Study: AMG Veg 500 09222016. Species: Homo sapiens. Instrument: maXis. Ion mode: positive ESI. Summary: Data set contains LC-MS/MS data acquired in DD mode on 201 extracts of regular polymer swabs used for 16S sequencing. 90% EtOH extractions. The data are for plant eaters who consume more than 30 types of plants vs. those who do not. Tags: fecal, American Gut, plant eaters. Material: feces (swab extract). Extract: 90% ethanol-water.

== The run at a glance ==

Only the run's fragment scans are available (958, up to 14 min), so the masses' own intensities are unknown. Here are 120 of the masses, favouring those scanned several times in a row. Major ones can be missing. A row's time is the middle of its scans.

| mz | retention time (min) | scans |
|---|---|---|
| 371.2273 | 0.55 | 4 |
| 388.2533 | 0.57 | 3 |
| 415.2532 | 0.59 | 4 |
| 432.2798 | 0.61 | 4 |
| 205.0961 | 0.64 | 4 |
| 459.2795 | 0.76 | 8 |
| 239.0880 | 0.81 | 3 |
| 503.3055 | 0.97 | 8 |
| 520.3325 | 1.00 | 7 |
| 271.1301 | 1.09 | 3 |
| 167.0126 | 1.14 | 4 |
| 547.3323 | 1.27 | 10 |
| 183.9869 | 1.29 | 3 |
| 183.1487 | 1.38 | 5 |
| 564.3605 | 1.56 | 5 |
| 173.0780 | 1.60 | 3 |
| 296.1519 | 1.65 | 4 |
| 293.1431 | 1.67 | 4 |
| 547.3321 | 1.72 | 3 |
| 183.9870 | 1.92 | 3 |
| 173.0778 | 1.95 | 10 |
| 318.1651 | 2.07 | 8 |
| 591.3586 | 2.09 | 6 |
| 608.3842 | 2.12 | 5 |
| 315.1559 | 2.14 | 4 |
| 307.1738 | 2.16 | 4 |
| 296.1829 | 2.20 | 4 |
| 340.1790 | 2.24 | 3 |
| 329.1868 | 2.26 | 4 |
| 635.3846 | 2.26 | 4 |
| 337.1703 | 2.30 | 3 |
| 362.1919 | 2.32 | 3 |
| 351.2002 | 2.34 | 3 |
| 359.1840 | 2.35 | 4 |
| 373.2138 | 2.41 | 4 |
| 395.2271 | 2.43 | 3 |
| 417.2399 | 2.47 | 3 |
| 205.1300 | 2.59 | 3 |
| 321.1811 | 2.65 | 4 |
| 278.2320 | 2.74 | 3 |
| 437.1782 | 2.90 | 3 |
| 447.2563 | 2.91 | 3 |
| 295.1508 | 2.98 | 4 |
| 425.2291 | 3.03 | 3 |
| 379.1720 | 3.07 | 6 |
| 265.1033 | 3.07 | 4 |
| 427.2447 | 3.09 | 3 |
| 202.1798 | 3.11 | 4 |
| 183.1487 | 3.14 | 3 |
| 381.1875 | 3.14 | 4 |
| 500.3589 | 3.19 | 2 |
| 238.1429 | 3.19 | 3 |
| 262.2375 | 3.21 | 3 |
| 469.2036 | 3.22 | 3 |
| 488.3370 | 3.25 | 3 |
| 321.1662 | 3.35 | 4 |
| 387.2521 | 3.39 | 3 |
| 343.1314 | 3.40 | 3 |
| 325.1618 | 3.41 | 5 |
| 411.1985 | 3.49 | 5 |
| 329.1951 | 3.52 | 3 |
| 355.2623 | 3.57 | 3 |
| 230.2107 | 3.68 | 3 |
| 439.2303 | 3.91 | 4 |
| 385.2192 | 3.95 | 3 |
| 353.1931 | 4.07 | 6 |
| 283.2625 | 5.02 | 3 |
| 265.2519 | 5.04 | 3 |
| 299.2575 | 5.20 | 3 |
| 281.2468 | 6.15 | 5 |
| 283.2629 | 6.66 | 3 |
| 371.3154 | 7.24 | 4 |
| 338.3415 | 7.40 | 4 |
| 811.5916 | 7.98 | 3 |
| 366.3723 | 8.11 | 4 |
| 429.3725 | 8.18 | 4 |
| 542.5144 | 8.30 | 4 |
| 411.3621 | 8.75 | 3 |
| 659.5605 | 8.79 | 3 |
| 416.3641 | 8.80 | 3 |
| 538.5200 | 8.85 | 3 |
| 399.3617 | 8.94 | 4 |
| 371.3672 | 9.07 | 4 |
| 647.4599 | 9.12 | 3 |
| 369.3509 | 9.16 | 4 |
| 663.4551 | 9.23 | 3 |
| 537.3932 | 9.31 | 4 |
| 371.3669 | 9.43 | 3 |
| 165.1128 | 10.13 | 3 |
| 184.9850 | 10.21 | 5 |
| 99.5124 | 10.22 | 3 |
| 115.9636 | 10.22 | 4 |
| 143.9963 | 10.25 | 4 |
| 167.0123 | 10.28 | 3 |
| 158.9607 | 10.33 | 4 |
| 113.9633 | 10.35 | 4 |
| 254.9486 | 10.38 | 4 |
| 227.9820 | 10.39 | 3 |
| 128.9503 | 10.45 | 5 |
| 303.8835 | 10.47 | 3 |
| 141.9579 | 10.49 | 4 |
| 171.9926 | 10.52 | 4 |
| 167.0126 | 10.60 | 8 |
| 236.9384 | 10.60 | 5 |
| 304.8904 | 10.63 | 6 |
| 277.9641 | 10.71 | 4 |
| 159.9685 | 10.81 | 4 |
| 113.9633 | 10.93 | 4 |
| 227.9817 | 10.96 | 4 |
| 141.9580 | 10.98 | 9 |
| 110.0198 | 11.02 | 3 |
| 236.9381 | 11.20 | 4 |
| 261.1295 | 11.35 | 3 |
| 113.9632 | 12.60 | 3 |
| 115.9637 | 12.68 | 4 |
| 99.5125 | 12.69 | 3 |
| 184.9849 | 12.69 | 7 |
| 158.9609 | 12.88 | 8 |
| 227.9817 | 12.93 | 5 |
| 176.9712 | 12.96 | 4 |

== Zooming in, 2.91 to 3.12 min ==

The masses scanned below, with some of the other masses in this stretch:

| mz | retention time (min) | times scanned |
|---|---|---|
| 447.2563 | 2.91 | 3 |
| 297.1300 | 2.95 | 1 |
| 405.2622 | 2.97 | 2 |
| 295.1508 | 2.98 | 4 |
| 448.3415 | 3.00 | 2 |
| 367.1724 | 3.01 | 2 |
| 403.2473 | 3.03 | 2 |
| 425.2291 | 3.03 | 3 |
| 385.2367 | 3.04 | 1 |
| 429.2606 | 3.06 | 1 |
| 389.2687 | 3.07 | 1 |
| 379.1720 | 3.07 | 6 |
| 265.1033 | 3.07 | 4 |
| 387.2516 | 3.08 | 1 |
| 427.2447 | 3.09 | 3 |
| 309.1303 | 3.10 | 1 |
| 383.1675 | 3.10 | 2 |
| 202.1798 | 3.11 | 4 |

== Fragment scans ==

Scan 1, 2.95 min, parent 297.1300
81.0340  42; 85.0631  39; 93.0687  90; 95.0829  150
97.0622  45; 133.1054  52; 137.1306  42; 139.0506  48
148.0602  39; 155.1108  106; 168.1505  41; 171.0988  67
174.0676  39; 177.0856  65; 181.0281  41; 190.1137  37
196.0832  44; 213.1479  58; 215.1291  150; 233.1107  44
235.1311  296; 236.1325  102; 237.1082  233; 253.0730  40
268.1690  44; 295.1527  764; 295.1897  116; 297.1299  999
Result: Ion formula C13H22NaO6+; adduct and structure open. This scan alone may not settle the call.

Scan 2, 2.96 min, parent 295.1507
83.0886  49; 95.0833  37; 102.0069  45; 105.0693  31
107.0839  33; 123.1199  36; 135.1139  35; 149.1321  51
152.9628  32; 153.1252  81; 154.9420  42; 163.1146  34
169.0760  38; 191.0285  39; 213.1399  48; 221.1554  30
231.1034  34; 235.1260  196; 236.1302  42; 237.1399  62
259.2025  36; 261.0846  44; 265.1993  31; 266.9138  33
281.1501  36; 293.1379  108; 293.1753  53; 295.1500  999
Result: Ion formula C14H24NaO5+; adduct and structure open. This scan alone may not settle the call.

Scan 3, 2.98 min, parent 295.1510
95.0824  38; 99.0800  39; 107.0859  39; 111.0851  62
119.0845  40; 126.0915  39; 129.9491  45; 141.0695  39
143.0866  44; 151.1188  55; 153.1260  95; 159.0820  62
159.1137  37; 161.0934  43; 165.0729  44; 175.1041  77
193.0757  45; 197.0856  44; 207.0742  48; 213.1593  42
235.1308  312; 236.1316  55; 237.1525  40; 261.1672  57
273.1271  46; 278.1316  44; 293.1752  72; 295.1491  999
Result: Tentative composition C14H24NaO5+.

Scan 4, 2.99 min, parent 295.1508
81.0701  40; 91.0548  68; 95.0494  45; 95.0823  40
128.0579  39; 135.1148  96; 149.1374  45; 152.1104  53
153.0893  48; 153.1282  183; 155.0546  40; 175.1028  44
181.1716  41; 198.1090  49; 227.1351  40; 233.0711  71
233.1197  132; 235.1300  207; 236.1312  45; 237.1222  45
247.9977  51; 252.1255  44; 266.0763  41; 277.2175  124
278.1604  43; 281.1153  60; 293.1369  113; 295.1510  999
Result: Tentative composition C14H24NaO5+. This scan alone may not settle the call.

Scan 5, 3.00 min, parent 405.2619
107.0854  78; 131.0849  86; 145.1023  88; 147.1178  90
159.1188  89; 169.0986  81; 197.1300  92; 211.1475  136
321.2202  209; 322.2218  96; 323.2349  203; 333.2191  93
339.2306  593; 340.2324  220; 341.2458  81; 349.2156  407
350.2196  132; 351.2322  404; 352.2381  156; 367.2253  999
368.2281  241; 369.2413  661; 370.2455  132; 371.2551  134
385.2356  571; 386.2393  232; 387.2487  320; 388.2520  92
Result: Likely formula C24H36O5 ([M+H]+, ion C24H37O5+).

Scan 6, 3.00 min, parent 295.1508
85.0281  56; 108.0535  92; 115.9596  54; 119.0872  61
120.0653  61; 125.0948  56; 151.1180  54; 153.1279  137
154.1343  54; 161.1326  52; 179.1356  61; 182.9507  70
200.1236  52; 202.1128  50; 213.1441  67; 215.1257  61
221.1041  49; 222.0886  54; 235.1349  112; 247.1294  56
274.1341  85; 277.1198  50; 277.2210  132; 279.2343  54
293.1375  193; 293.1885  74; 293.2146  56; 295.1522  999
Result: Ion formula C14H24NaO5+; adduct and structure open. This scan alone may not settle the call.

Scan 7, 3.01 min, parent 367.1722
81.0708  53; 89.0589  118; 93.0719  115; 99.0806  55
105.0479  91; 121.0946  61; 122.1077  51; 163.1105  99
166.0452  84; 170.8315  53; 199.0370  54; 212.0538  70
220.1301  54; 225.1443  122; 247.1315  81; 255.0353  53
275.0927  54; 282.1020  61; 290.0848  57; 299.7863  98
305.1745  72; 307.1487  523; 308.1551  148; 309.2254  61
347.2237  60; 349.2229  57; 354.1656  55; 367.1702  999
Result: Tentative composition C17H28NaO7+. This scan alone may not settle the call.

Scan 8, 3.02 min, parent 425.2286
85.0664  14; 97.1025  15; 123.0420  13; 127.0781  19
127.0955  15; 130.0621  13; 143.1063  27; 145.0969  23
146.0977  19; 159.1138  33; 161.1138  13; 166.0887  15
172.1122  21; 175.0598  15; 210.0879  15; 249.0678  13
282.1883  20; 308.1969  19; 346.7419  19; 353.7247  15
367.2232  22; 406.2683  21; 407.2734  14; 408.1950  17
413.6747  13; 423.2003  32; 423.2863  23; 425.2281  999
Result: Ion formula C24H34NaO5+; adduct and structure open. This ion alone may not settle the call.

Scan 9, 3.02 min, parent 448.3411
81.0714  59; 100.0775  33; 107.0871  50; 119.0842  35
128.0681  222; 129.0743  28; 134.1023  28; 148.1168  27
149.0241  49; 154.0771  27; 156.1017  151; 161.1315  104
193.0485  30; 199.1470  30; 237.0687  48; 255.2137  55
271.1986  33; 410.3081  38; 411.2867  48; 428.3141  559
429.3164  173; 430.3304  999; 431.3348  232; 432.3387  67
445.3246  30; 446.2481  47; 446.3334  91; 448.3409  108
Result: Ion formula C27H46NO4+; adduct and structure open. Class: Steroids and steroid derivatives. This scan alone may not settle the call.
Assigned peaks:
  m/z 448.3409 C27H46NO4+ precursor
  m/z 430.3304 C27H44NO3+ (H2O lost)
  m/z 161.1315 C12H17+
  m/z 156.1017 C8H14NO2+

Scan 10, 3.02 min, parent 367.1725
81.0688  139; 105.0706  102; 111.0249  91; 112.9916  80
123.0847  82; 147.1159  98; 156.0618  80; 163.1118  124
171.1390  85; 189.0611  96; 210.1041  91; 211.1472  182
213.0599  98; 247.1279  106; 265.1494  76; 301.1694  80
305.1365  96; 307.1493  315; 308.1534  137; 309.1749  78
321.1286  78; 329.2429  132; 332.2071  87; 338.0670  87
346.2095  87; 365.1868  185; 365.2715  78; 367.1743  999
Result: Tentative composition C17H28NaO7+.

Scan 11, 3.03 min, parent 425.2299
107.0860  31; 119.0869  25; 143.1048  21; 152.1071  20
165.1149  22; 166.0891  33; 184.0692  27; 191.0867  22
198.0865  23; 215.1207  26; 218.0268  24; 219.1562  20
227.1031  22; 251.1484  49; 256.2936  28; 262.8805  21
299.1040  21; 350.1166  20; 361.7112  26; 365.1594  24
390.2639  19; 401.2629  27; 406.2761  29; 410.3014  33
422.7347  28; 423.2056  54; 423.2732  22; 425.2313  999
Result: Ion formula C24H34NaO5+; adduct and structure open. This ion alone may not settle the call.

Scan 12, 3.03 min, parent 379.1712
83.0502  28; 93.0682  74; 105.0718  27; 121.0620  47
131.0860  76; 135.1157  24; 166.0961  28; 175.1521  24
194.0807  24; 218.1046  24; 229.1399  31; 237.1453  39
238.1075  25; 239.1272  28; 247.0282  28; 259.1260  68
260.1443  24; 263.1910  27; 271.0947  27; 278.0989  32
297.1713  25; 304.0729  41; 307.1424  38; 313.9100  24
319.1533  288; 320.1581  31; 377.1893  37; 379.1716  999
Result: Tentative composition C18H28NaO7+. This scan alone may not settle the call.
Assigned peaks:
  m/z 379.1716 C18H28NaO7+ precursor
  m/z 319.1533 C18H23O5+
  m/z 239.1272 C13H19O4+
  m/z 237.1453 C12H22NaO3+
  m/z 229.1399 C10H22NaO4+
  m/z 135.1157 C10H15+
  m/z 131.0860 C10H11+
  m/z 121.0620 C6H10NaO+

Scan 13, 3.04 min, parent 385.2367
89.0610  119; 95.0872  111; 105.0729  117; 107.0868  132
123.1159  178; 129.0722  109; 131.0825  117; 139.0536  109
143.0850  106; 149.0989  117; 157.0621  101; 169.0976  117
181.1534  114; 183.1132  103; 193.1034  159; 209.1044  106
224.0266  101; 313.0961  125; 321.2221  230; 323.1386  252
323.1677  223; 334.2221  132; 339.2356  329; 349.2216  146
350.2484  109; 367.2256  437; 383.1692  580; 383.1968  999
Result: Tentative composition C24H33O4+. Some main peaks are unassigned, so the spectrum may be mixed.

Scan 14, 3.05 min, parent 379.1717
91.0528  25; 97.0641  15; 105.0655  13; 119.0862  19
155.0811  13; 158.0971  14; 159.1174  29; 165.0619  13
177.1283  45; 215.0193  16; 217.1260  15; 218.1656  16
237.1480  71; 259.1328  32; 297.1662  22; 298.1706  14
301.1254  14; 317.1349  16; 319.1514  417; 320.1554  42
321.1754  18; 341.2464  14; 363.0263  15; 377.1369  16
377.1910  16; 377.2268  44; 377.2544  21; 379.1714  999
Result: Tentative composition C18H28NaO7+.
Assigned peaks:
  m/z 379.1714 C18H28NaO7+ precursor
  m/z 319.1514 C16H24NaO5+ (C2H4O2 lost)
  m/z 297.1662 C14H26NaO5+ (C4H2O2 lost)
  m/z 259.1328 C16H19O3+
  m/z 237.1480 C14H21O3+
  m/z 159.1174 C12H15+
  m/z 119.0862 C9H11+

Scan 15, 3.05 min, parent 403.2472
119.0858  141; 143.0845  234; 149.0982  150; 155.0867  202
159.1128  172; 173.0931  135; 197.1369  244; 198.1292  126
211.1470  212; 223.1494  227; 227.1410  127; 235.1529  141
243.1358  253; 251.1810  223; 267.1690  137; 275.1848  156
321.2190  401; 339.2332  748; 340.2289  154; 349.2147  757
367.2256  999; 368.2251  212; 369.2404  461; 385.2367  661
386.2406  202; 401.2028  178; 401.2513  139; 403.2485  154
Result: Ion formula C24H35O5+; adduct and structure open.

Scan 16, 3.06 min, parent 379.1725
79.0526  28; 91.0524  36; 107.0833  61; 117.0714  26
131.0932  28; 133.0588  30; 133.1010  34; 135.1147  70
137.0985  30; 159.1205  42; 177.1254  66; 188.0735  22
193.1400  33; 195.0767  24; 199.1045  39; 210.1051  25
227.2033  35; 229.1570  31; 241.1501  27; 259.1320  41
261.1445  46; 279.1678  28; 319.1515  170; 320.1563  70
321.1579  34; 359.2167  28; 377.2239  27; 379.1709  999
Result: Tentative composition C18H28NaO7+.

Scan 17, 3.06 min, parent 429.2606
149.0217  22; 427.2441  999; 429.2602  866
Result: Ion formula C24H38NaO5+; adduct and structure open.

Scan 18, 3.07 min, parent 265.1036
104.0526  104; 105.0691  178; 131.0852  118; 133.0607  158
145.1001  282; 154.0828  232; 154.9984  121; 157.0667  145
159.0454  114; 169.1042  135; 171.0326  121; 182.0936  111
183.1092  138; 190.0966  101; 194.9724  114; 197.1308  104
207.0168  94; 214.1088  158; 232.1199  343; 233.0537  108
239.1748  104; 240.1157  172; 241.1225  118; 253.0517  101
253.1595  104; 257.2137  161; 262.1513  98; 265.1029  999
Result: Losses from the precursor: C5H8O4 to 133.0607. By mass alone: 105.0691 C8H9+.

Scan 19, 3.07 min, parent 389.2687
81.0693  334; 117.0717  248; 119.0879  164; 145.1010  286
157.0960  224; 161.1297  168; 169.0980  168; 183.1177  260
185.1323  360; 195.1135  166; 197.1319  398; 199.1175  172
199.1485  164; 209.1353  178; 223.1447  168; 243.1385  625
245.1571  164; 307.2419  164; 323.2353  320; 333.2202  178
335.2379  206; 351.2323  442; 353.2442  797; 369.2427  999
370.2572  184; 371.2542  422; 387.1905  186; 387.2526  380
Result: Ion formula C24H37O4+; adduct and structure open.

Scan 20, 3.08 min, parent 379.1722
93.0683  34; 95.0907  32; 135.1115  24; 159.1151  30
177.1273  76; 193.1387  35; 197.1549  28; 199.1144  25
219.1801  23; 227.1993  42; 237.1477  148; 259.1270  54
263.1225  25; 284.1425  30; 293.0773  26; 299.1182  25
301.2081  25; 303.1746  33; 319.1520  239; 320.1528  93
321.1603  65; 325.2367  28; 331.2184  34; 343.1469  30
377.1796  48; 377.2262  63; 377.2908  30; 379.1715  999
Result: Tentative composition C18H28NaO7+.

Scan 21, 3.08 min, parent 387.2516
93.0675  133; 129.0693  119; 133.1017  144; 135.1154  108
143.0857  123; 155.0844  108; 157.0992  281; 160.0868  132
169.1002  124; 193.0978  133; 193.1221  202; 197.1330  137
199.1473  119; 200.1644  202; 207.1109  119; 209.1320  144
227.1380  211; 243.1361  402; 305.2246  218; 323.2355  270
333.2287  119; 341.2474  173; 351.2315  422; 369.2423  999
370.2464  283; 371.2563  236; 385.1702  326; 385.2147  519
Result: Likely formula C24H34O4 ([M+H]+, ion C24H35O4+).
Assigned peaks:
  m/z 369.2423 C24H33O3+ (H2O lost)
  m/z 351.2315 C24H31O2+ (2 H2O lost)
  m/z 341.2474 C23H33O2+ (CH2O2 lost)
  m/z 323.2355 C23H31O+ (CH2O2 + H2O lost)
  m/z 305.2246 C23H29+
  m/z 243.1361 C16H19O2+
  m/z 209.1320 C16H17+
  m/z 199.1473 C15H19+
  m/z 197.1330 C15H17+
  m/z 193.1221 C12H17O2+
  m/z 169.1002 C13H13+
  m/z 155.0844 C12H11+
  m/z 143.0857 C11H11+
  m/z 133.1017 C10H13+
  m/z 129.0693 C10H9+

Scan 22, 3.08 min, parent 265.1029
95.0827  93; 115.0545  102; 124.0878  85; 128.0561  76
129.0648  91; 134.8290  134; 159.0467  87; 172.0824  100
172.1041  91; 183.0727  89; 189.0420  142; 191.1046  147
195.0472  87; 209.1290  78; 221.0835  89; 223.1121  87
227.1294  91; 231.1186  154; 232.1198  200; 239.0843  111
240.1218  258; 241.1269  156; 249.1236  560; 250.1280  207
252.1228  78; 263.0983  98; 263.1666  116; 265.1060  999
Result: By mass alone: 129.0648 C5H9N2O2+, 115.0545 C9H7+.

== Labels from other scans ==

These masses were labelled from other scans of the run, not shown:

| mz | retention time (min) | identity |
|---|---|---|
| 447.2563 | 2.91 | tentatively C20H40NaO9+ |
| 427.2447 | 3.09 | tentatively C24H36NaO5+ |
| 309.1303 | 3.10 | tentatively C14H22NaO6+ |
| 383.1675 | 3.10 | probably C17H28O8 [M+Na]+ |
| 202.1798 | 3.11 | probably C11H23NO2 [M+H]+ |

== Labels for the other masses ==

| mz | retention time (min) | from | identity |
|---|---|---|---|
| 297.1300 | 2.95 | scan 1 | probably C13H22NaO6+ |
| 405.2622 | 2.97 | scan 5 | probably C24H36O5 [M+H]+ |
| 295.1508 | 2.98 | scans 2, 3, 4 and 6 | probably C14H24NaO5+ |
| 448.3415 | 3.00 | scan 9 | probably C27H46NO4+ |
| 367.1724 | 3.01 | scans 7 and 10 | tentatively C17H28NaO7+ |
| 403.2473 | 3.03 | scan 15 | probably C24H35O5+ |
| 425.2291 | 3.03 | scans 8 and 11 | probably C24H34NaO5+ |
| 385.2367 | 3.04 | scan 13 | tentatively C24H33O4+ (the spectrum may be mixed) |
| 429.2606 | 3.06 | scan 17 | probably C24H38NaO5+ |
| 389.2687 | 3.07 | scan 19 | probably C24H37O4+ |
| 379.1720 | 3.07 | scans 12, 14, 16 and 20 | tentatively C18H28NaO7+ |
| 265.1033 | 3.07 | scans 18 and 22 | unassigned |
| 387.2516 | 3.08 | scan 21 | probably C24H34O4 [M+H]+ |